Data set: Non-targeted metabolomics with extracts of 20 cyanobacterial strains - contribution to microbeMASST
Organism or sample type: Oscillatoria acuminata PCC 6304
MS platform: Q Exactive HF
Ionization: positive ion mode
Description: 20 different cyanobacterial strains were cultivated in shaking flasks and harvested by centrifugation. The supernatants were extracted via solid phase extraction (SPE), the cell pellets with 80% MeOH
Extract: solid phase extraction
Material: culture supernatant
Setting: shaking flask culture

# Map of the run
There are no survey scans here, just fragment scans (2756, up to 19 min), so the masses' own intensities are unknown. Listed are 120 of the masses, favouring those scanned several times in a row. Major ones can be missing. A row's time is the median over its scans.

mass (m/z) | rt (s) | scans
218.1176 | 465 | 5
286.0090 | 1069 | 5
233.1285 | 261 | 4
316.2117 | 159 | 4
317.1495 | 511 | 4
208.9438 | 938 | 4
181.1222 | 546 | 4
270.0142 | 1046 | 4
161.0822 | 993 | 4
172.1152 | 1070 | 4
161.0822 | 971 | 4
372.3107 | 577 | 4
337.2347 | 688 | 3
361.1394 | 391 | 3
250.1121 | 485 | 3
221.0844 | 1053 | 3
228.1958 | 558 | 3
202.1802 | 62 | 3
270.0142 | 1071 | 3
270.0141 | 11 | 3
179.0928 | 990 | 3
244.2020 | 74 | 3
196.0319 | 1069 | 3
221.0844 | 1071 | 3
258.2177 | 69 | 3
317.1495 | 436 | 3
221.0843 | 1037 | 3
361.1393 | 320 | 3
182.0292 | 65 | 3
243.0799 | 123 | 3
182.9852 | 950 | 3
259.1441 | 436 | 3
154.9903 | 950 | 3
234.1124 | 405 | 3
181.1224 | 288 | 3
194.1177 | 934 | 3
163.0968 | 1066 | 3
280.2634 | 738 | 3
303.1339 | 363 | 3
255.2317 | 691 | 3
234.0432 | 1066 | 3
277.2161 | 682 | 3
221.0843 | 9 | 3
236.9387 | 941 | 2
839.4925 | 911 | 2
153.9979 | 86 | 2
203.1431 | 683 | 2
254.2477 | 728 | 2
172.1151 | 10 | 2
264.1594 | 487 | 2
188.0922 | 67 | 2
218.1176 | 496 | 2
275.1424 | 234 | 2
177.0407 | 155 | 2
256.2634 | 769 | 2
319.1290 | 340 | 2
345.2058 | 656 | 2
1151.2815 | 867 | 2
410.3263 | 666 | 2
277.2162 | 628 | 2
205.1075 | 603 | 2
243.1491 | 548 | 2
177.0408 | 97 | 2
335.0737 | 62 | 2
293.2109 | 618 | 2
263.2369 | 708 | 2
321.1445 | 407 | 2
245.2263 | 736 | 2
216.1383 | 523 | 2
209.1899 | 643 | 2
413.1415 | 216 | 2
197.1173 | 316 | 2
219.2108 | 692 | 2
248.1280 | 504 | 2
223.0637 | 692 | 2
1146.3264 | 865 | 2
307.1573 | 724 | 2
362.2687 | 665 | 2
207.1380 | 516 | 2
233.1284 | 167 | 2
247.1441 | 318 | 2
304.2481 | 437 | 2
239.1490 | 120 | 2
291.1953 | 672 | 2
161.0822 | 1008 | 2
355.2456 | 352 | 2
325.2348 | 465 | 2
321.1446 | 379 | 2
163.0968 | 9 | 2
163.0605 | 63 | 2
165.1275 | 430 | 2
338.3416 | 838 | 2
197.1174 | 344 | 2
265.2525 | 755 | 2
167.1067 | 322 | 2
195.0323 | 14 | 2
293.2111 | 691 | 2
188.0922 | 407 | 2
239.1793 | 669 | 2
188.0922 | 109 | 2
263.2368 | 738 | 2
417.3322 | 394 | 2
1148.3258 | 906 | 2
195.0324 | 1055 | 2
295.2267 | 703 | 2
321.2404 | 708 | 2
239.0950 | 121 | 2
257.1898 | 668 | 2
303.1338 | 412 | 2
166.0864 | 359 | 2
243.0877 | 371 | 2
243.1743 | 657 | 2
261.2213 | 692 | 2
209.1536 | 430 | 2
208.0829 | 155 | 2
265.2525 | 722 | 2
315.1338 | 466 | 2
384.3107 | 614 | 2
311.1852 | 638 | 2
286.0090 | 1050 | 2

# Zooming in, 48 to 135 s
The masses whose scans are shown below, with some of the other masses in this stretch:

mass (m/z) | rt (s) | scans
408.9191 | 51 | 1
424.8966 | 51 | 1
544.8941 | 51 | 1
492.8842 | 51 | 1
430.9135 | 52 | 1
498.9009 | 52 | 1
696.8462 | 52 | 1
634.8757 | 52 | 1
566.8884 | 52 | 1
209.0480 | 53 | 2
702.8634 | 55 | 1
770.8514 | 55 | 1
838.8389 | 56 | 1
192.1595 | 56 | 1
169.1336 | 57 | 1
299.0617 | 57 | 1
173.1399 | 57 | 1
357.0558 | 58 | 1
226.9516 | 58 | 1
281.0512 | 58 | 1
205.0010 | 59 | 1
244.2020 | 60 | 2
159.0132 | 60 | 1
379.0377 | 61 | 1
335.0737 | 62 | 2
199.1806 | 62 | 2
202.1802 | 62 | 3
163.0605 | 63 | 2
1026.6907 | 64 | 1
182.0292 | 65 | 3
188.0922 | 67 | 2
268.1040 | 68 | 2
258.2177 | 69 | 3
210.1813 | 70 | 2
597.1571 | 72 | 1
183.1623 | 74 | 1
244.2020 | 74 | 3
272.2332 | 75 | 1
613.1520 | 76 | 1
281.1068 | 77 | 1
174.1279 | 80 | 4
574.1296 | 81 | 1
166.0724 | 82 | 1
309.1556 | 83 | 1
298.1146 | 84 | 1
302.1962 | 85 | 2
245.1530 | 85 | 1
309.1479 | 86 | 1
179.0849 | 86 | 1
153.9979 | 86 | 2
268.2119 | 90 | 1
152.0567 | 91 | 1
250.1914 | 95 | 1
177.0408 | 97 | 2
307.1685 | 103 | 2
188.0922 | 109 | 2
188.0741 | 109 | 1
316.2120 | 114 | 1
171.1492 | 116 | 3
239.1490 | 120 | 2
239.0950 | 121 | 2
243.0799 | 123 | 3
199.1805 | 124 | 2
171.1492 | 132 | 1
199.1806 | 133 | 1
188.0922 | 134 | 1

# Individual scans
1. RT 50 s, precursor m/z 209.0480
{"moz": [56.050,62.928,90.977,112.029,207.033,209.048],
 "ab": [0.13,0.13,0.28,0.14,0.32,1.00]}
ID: Likely siloxane background ion. This scan alone may not settle the call. Confidence 0.93.

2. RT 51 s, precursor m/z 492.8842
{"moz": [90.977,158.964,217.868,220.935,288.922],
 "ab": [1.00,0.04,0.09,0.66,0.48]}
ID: Likely inorganic or metal-containing ion. Confidence 0.80.

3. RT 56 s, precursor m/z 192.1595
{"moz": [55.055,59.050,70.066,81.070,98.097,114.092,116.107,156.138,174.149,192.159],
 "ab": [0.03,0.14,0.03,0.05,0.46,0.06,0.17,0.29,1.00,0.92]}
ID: Neutral formula C9H21NO3 ([M+H]+); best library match Triisopropanolamine, SMILES CC(O)CN(CC(C)O)CC(C)O.
Peak assignments:
- m/z 59.050 C3H7O+
- m/z 81.070 C6H9+
- m/z 98.097 C6H12N+
- m/z 114.092 C6H12NO+
- m/z 116.107 C6H14NO+ loss of C3H8O2
- m/z 156.138 C9H18NO+ loss of 2 H2O
- m/z 174.149 C9H20NO2+ loss of H2O
- m/z 192.159 C9H22NO3+ precursor

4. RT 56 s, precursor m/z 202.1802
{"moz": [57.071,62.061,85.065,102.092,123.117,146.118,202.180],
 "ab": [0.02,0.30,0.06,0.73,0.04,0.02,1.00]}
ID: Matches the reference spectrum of 4-Hydroxy-1-(2-hydroxyethyl)-2,2,6,6-tetramethylpiperidine. Formula C11H23NO2, ion [M+H]+, structure CC1(C)CC(O)CC(C)(C)N1CCO.
Peak assignments:
- m/z 62.061 C2H8NO+
- m/z 85.065 C5H9O+
- m/z 102.092 C5H12NO+
- m/z 123.117 C9H15+
- m/z 146.118 C7H16NO2+ loss of C4H8
- m/z 202.180 C11H24NO2+ precursor

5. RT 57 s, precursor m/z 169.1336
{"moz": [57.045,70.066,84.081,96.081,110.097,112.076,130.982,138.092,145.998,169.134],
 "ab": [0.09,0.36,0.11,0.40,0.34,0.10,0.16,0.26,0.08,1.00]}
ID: Ion C9H17N2O+, likely [M+H]+ of C9H16N2O; structure open. Confidence 0.81.
Peak assignments:
- m/z 57.045 C2H5N2+
- m/z 70.066 C4H8N+ loss of C5H9NO
- m/z 84.081 C5H10N+ loss of C4H7NO
- m/z 96.081 C6H10N+ loss of C3H7NO
- m/z 110.097 C7H12N+ loss of C2H5NO
- m/z 112.076 C6H10NO+ loss of C3H7N
- m/z 138.092 C8H12NO+ loss of CH5N
- m/z 169.134 C9H17N2O+ precursor

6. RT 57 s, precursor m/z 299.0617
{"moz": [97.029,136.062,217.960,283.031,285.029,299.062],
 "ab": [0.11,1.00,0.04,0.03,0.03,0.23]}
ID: Likely inorganic or metal-containing ion. This scan alone may not settle the call. Confidence 0.78.

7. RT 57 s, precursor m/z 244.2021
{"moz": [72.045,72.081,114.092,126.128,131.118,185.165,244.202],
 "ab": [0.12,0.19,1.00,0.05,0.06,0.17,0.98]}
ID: The ion is C12H26N3O2+. Confidence 1.00. Class: Carboxylic acids and derivatives.
Peak assignments:
- m/z 72.045 C3H6NO+
- m/z 72.081 C4H10N+
- m/z 114.092 C6H12NO+
- m/z 126.128 C8H16N+
- m/z 131.118 C6H15N2O+
- m/z 185.165 C10H21N2O+ loss of C2H5NO
- m/z 244.202 C12H26N3O2+ precursor

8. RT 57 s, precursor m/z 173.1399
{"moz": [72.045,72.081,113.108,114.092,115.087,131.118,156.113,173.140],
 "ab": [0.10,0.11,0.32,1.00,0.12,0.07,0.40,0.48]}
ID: [M+H]+ of C7H16N4O. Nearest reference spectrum Acetylagmatine, CC(=O)NCCCCN=C(N)N; the fit is partial, so an isomer is as likely.
Peak assignments:
- m/z 113.108 C6H13N2+ loss of CH4N2O
- m/z 114.092 C6H12NO+ loss of CH5N3
- m/z 115.087 C5H11N2O+ loss of C2H6N2
- m/z 131.118 C6H15N2O+ loss of CH2N2
- m/z 156.113 C7H14N3O+ loss of NH3
- m/z 173.140 C7H17N4O+ precursor

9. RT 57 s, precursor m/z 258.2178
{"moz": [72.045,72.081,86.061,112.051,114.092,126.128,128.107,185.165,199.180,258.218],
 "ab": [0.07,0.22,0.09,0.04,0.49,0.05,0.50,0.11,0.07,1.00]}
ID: Ion C13H28N3O2+, likely [M+H]+ of C13H27N3O2; structure open. Confidence 0.98. Class: Carboxylic acids and derivatives.
Possible structures for C13H27N3O2 [M+H]+ (probability):
- 0.17 CCC(=O)NCCCCNCCCCNC(C)=O (in silico)
- 0.83 other
Peak assignments:
- m/z 72.045 C3H6NO+
- m/z 72.081 C4H10N+
- m/z 86.061 C4H8NO+
- m/z 112.051 C4H6N3O+
- m/z 114.092 C6H12NO+
- m/z 126.128 C8H16N+
- m/z 128.107 C7H14NO+
- m/z 185.165 C10H21N2O+ loss of C3H7NO
- m/z 258.218 C13H28N3O2+ precursor

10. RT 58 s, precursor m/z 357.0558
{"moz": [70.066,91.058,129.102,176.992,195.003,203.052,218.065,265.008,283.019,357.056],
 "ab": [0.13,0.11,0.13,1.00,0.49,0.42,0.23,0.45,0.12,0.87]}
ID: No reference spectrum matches. Formula: undetermined. Neutral losses: C6H10O5 to 195.003, C6H12O6 to 176.992. Small ions: 129.102 C6H13N2O+, 70.066 C4H8N+.

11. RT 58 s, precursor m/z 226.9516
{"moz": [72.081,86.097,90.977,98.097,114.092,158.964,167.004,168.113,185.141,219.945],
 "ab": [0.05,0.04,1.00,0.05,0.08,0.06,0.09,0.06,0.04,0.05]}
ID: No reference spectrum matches. Formula: undetermined.

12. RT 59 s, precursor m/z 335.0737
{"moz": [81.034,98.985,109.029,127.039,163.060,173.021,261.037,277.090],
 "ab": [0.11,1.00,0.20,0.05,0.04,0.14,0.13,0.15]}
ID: Ion C9H20O11P+, likely [M+H]+ of C9H19O11P; structure open. Confidence 0.99. Class: Glycerophospholipids.
Possible structures for C9H19O11P [M+H]+ (probability):
- 0.39 Glycerylphosphoinositol, O=P(O)(OCC(O)CO)OC1C(O)C(O)C(O)C(O)C1O
- 0.04 O=P(O)(OCC(O)CO)OC1OC(CO)C(O)C(O)C1O
- 0.03 O=P(O)(OC(CO)CO)OC1C(O)C(O)C(O)C(O)C1O (in silico)
- 0.54 other
Peak assignments:
- m/z 81.034 C5H5O+
- m/z 98.985 H4O4P+
- m/z 109.029 C6H5O2+
- m/z 127.039 C6H7O3+
- m/z 163.060 C6H11O5+
- m/z 173.021 C3H10O6P+

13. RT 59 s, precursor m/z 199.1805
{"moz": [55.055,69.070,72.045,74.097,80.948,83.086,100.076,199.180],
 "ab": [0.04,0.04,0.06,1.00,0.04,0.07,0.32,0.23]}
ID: Ion C11H23N2O+, likely [M+H]+ of C11H22N2O; structure open. Confidence 0.95. Class: Organic carbonic acids and derivatives.
Possible structures for C11H22N2O [M+H]+ (probability):
- 0.20 3-cyclohexyl-1,1-diethylurea, CCN(CC)C(=O)NC1CCCCC1
- 0.80 other
Peak assignments:
- m/z 72.045 C3H6NO+
- m/z 74.097 C4H12N+
- m/z 83.086 C6H11+
- m/z 100.076 C5H10NO+ loss of C6H13N
- m/z 199.180 C11H23N2O+ precursor

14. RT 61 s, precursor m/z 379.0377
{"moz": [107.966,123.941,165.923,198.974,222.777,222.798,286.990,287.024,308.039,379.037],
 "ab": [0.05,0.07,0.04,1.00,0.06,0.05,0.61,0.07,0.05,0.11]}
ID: Elutes with scan 12, and the two masses fit one molecule, C9H19O11P, as [M+H]+ there and [M+2Na-H]+ here. Going by this scan only: Likely inorganic or metal-containing ion. Confidence 0.65.

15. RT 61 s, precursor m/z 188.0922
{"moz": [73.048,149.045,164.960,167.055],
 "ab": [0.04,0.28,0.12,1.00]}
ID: Likely siloxane background ion. Confidence 0.95.

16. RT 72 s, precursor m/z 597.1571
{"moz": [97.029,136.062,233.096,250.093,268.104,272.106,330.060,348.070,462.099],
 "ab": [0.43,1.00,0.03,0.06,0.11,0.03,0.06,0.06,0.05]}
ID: Tentatively Nc1ncnc2c1ncn2C1OC(COP(=O)(O)OC2C(CO)OC(n3cnc4c(N)ncnc43)C2O)C(O)C1O or a related isomer (C20H25N10O10P, [M+H]+). Confidence 0.52. Class: Purine nucleotides.
Possible structures for C20H25N10O10P [M+H]+ (probability):
- 0.32 Nc1ncnc2c1ncn2C1OC(COP(=O)(O)OC2C(CO)OC(n3cnc4c(N)ncnc43)C2O)C(O)C1O
- 0.10 Nc1ncnc2c1ncn2C1OC(COP(=O)(O)OC2C(O)C(CO)OC2n2cnc3c(N)ncnc32)C(O)C1O
- 0.04 Nc1ncnc2c1ncn2C1OC(COP(=O)(O)OCC2OC(n3cnc4c(N)ncnc43)C(O)C2O)C(O)C1O
- 0.04 COC1OC(n2cnc3c(N)ncnc32)C(O)C1OP(=O)(O)OCC1OC(n2cnc3c(N)ncnc32)C(O)C1O
- 0.50 other
Peak assignments:
- m/z 97.029 C5H5O2+
- m/z 136.062 C5H6N5+
- m/z 348.070 C12H10N7O6+

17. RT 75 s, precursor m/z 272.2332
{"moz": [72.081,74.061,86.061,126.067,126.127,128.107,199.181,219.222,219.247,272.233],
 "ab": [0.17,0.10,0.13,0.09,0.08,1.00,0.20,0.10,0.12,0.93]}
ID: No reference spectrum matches. Tentative formulas, best first: C14H30N3O2+, score 0.23. Small ions: 128.107 C7H14NO+, 86.061 C4H8NO+.

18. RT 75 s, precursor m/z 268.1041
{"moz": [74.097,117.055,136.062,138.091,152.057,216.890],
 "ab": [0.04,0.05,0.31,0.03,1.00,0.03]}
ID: Tentatively 2'-Deoxyguanosine, N=c1nc(O)c2ncn(C3CC(O)C(CO)O3)c2[nH]1 or a related isomer (C10H13N5O4, [M+H]+). Confidence 0.53. Class: Purine nucleosides.
Possible structures for C10H13N5O4 [M+H]+ (probability):
- 0.37 2'-Deoxyguanosine, N=c1nc(O)c2ncn(C3CC(O)C(CO)O3)c2[nH]1
- 0.63 other
Peak assignments:
- m/z 117.055 C5H9O3+
- m/z 136.062 C5H6N5+
- m/z 152.057 C5H6N5O+

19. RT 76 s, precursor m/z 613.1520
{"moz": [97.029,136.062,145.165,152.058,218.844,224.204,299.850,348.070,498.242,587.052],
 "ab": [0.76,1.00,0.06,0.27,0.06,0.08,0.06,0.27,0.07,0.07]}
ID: Ion C20H26N10O11P+, likely [M+H]+ of C20H25N10O11P; structure open. Confidence 0.95. Class: Purine nucleotides.
Possible structures for C20H25N10O11P [M+H]+ (probability):
- 0.14 Nc1nc2c(ncn2C2OC(CO)C(OP(=O)(O)OCC3OC(n4cnc5c(N)ncnc54)C(O)C3O)C2O)c(=O)[nH]1
- 0.10 Nc1nc2c(ncn2C2OC(CO)C(O)C2OP(=O)(O)OCC2OC(n3cnc4c(N)ncnc43)C(O)C2O)c(=O)[nH]1
- 0.08 Nc1nc2c(ncn2C2OC(COP(=O)(O)OC3C(CO)OC(n4cnc5c(N)ncnc54)C3O)C(O)C2O)c(=O)[nH]1
- 0.68 other
Peak assignments:
- m/z 97.029 C5H5O2+
- m/z 136.062 C5H6N5+
- m/z 152.058 C5H6N5O+

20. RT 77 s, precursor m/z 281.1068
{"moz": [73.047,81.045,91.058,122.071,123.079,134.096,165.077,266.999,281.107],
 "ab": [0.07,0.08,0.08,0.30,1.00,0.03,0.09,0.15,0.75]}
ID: Ion formula probably C12H17N4O2S+. Confidence 0.58.
Possible structures for C12H16N4O2S [M+H]+ (probability):
- 0.44 Cc1ncc(Cn2c(C)c(CCO)sc2=O)c(N)n1
- 0.56 other
Peak assignments:
- m/z 81.045 C4H5N2+
- m/z 91.058 C4H11S+
- m/z 122.071 C6H8N3+
- m/z 123.079 C6H9N3+•
- m/z 165.077 C7H9N4O+
- m/z 281.107 C12H17N4O2S+ precursor

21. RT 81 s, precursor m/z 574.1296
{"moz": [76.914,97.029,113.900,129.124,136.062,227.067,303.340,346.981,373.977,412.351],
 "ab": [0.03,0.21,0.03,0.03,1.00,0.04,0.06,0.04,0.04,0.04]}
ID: Ion C19H25N7O12P+, likely [M+H]+ of C19H24N7O12P; structure open. Confidence 0.98.
Possible structures for C19H24N7O12P [M+H]+ (probability):
- 0.25 Nc1ncnc2c1ncn2C1OC(CO)C(OP(=O)(O)OCC2OC(n3ccc(=O)[nH]c3=O)C(O)C2O)C1O
- 0.17 Uridylyladenosine, Nc1ncnc2c1ncn2C1OC(COP(=O)(O)OC2C(CO)OC(n3ccc(=O)[nH]c3=O)C2O)C(O)C1O
- 0.58 other
Peak assignments:
- m/z 97.029 C5H5O2+
- m/z 136.062 C5H6N5+

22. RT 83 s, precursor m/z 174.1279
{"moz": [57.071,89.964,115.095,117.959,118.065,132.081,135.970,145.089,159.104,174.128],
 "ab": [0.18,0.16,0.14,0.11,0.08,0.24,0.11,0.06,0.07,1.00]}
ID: [M+H]+ of C12H15N; best candidate, uncertain: 2,2,4-Trimethyl-1,2-dihydroquinoline, CC1=CC(C)(C)Nc2ccccc21.

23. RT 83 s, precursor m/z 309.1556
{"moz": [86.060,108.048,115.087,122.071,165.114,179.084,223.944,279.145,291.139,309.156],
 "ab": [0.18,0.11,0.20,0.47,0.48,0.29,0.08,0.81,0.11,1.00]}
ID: Ion formula probably C14H21N4O4+. Confidence 0.85.
Peak assignments:
- m/z 86.060 C4H8NO+
- m/z 115.087 C5H11N2O+
- m/z 122.071 C6H8N3+
- m/z 279.145 C13H19N4O3+ loss of CH2O
- m/z 309.156 C14H21N4O4+ precursor

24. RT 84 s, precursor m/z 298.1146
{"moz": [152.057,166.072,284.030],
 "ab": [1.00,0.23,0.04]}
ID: The ion is C11H16N5O5+. Confidence 1.00.
Peak assignments:
- m/z 152.057 C5H6N5O+
- m/z 166.072 C6H8N5O+

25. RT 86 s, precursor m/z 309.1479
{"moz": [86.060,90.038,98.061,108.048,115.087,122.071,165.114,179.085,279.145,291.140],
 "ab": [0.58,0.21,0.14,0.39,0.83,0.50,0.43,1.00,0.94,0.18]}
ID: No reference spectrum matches. Formula: undetermined. Small ions: 165.114 C8H13N4+, 122.071 C6H8N3+, 115.087 C5H11N2O+, 98.061 C5H8NO+, 86.060 C4H8NO+.

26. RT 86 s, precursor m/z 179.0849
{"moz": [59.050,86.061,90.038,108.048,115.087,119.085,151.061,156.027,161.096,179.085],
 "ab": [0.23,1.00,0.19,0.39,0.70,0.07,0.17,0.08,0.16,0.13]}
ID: Ion C6H15N2O2S+, likely [M+H]+ of C6H14N2O2S; structure open. Confidence 0.98.
Possible structures for C6H14N2O2S [M+H]+ (probability):
- 0.19 3-amino-N-(2-methylsulfinylethyl)propanamide, C[S+]([O-])CCNC(=O)CCN (in silico)
- 0.81 other
Peak assignments:
- m/z 59.050 C3H7O+
- m/z 86.061 C4H8NO+ loss of C2H7NOS
- m/z 90.038 C3H8NS+ loss of C3H7NO2
- m/z 108.048 C3H10NOS+ loss of C3H5NO
- m/z 115.087 C5H11N2O+ loss of CH4OS
- m/z 179.085 C6H15N2O2S+ precursor

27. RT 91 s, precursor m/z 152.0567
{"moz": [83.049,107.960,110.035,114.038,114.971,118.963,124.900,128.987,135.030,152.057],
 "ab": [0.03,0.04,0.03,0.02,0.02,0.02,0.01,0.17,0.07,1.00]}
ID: The ion is C5H6N5O+.

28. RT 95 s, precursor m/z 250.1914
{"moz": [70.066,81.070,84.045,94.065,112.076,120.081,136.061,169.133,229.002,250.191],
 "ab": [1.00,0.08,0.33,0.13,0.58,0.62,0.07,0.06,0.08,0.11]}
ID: Ion C14H24N3O+, likely [M+H]+ of C14H23N3O; structure open. Confidence 0.75.
Peak assignments:
- m/z 70.066 C4H8N+
- m/z 81.070 C6H9+
- m/z 84.045 C4H6NO+
- m/z 94.065 C6H8N+
- m/z 112.076 C6H10NO+
- m/z 120.081 C8H10N+
- m/z 250.191 C14H24N3O+ precursor

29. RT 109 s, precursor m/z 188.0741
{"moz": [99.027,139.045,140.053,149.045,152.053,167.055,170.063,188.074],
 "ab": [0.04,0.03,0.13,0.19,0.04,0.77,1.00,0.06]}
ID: Ion C8H14NO2S+, likely [M+H]+ of C8H13NO2S; structure open. Confidence 0.97. Class: Azoles.
Peak assignments:
- m/z 140.053 C7H10NS+ loss of CH4O2
- m/z 152.053 C8H10NS+ loss of 2 H2O
- m/z 170.063 C8H12NOS+ loss of H2O
- m/z 188.074 C8H14NO2S+ precursor

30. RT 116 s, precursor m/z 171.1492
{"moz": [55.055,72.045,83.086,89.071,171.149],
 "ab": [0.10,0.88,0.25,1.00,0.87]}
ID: Ion C9H19N2O+, likely [M+H]+ of C9H18N2O; structure open. Confidence 0.90.
Possible structures for C9H18N2O [M+H]+ (probability):
- 0.28 3-Cyclohexyl-1,1-dimethylurea, CN(C)C(=O)NC1CCCCC1
- 0.72 other
Peak assignments:
- m/z 55.055 C4H7+
- m/z 72.045 C3H6NO+ loss of C6H13N
- m/z 83.086 C6H11+ loss of C3H8N2O
- m/z 89.071 C3H9N2O+ loss of C6H10
- m/z 171.149 C9H19N2O+ precursor

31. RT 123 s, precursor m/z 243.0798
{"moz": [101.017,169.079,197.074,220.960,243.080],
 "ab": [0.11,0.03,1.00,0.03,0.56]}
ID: Ion C10H15N2O3S+, likely [M+H]+ of C10H14N2O3S; structure open. Confidence 0.87.
Possible structures for C10H14N2O3S [M+H]+ (probability):
- 0.13 alpha-Dehydrobiotin, O=C(O)C=CCCC1SCC2NC(=O)NC21
- 0.87 other
Peak assignments:
- m/z 101.017 C3H5N2S+
- m/z 197.074 C9H13N2OS+ loss of CH2O2
- m/z 243.080 C10H15N2O3S+ precursor

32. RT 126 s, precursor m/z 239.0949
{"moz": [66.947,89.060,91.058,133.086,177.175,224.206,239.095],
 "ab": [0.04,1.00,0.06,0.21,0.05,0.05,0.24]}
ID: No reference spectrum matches. Tentative formulas, best first: C9H19O5S+, score 0.72. The first would be C9H18O5S as [M+H]+. Under C9H19O5S+: fragments: 133.086 C6H13O3+, 91.058 C4H11S+, 89.060 C4H9O2+.

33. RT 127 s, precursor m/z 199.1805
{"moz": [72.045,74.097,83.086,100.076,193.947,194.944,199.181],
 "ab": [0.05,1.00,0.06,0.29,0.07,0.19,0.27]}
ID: Ion C11H23N2O+, likely [M+H]+ of C11H22N2O; structure open. Confidence 0.94. Class: Organic carbonic acids and derivatives.
Possible structures for C11H22N2O [M+H]+ (probability):
- 0.20 3-cyclohexyl-1,1-diethylurea, CCN(CC)C(=O)NC1CCCCC1
- 0.80 other
Peak assignments:
- m/z 72.045 C3H6NO+
- m/z 74.097 C4H12N+
- m/z 83.086 C6H11+
- m/z 100.076 C5H10NO+ loss of C6H13N
- m/z 199.181 C11H23N2O+ precursor

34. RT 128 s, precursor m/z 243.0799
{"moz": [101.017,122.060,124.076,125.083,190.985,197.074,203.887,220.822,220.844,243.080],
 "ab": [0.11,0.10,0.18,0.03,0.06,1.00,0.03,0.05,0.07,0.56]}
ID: Ion formula probably C10H15N2O3S+. Confidence 0.70.
Peak assignments:
- m/z 101.017 C3H5N2S+
- m/z 122.060 C7H8NO+
- m/z 124.076 C7H10NO+
- m/z 197.074 C9H13N2OS+ loss of CH2O2
- m/z 243.080 C10H15N2O3S+ precursor

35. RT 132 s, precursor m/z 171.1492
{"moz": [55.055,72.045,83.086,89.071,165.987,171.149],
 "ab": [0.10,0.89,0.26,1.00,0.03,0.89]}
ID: Ion C9H19N2O+, likely [M+H]+ of C9H18N2O; structure open. Confidence 0.90.
Possible structures for C9H18N2O [M+H]+ (probability):
- 0.28 3-Cyclohexyl-1,1-dimethylurea, CN(C)C(=O)NC1CCCCC1
- 0.72 other
Peak assignments:
- m/z 55.055 C4H7+
- m/z 72.045 C3H6NO+ loss of C6H13N
- m/z 83.086 C6H11+ loss of C3H8N2O
- m/z 89.071 C3H9N2O+ loss of C6H10
- m/z 171.149 C9H19N2O+ precursor

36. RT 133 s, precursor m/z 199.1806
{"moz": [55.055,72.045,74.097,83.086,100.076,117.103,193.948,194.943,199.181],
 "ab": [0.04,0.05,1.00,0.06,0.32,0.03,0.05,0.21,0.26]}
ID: Ion C11H23N2O+, likely [M+H]+ of C11H22N2O; structure open. Confidence 0.94. Class: Organic carbonic acids and derivatives.
Possible structures for C11H22N2O [M+H]+ (probability):
- 0.20 3-cyclohexyl-1,1-diethylurea, CCN(CC)C(=O)NC1CCCCC1
- 0.80 other
Peak assignments:
- m/z 72.045 C3H6NO+
- m/z 74.097 C4H12N+
- m/z 83.086 C6H11+
- m/z 100.076 C5H10NO+ loss of C6H13N
- m/z 199.181 C11H23N2O+ precursor

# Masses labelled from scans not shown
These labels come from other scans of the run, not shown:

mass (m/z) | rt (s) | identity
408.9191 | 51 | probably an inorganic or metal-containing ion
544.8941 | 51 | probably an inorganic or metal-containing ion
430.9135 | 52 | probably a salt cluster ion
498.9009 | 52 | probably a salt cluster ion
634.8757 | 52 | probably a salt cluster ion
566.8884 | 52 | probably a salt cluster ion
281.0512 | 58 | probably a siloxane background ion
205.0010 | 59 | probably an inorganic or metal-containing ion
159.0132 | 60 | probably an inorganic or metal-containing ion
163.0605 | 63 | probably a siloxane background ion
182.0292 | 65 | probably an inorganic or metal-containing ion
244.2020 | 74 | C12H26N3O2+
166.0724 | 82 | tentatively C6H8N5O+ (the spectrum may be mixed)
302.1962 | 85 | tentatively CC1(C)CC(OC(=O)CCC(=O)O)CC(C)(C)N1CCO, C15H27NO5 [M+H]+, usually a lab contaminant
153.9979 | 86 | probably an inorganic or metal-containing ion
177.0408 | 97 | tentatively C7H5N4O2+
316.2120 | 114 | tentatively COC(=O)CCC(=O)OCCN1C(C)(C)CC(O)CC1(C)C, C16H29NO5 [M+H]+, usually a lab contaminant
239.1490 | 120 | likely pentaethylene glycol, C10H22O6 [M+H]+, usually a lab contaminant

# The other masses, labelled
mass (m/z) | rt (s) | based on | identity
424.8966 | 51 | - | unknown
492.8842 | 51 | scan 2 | probably an inorganic or metal-containing ion
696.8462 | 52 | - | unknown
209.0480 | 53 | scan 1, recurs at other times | probably a siloxane background ion (perhaps background, or a peak's tail)
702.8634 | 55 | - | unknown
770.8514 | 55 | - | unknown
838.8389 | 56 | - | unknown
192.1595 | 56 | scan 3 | putatively Triisopropanolamine, C9H21NO3 [M+H]+, usually a lab contaminant
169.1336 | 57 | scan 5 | probably C9H16N2O [M+H]+
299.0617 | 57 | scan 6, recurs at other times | probably an inorganic or metal-containing ion (perhaps background, or a peak's tail)
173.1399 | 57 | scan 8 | tentatively Acetylagmatine or an isomer, C7H16N4O [M+H]+
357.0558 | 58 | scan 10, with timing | probably [M+Na]+ of the molecule that gives 335.0737 (C9H19O11P)
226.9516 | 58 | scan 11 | unknown
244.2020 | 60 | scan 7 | C12H26N3O2+
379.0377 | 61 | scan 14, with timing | probably [M+2Na-H]+ of the molecule that gives 335.0737 (C9H19O11P)
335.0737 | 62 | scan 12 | probably C9H19O11P [M+H]+
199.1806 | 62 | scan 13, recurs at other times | probably C11H22N2O [M+H]+ (perhaps background, or a peak's tail)
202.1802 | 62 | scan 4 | putatively 4-Hydroxy-1-(2-hydroxyethyl)-2,2,6,6-tetramethylpiperidine, C11H23NO2 [M+H]+, usually a lab contaminant
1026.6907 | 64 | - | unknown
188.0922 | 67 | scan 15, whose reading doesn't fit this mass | unknown
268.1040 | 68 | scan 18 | tentatively 2'-Deoxyguanosine or an isomer, C10H13N5O4 [M+H]+
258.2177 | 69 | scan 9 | probably C13H27N3O2 [M+H]+
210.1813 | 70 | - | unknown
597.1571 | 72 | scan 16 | tentatively Nc1ncnc2c1ncn2C1OC(COP(=O)(O)OC2C(CO)OC(n3cnc4c(N)ncnc43)C2O)C(O)C1O or an isomer, C20H25N10O10P [M+H]+
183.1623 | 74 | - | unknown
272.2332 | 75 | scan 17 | unknown
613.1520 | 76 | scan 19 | probably C20H25N10O11P [M+H]+
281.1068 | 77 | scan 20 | tentatively C12H17N4O2S+
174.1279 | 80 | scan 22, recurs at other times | tentatively 2,2,4-Trimethyl-1,2-dihydroquinoline, C12H15N [M+H]+, usually a lab contaminant (perhaps background, or a peak's tail)
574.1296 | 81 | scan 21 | probably C19H24N7O12P [M+H]+
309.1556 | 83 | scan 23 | tentatively C14H21N4O4+
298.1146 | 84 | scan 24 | C11H16N5O5+
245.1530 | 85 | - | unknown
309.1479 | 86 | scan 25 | unknown
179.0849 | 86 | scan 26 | probably C6H14N2O2S [M+H]+
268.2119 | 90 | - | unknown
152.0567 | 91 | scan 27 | probably C5H6N5O+
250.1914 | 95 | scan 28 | probably C14H23N3O [M+H]+
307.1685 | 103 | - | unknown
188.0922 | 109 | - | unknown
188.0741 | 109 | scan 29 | probably C8H13NO2S [M+H]+
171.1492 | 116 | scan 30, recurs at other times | probably C9H18N2O [M+H]+ (perhaps background, or a peak's tail)
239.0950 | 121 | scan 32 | unknown
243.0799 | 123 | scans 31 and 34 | probably C10H14N2O3S [M+H]+
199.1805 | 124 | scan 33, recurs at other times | probably C11H22N2O [M+H]+ (perhaps background, or a peak's tail)
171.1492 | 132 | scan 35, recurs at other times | probably C9H18N2O [M+H]+ (perhaps background, or a peak's tail)
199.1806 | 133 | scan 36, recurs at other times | probably C11H22N2O [M+H]+ (perhaps background, or a peak's tail)
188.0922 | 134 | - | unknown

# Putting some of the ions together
- At 62 s, 3 masses probably come from one molecule, C9H19O11P: 335.0737 [M+H]+, 357.0558 [M+Na]+ and 379.0377 [M+2Na-H]+.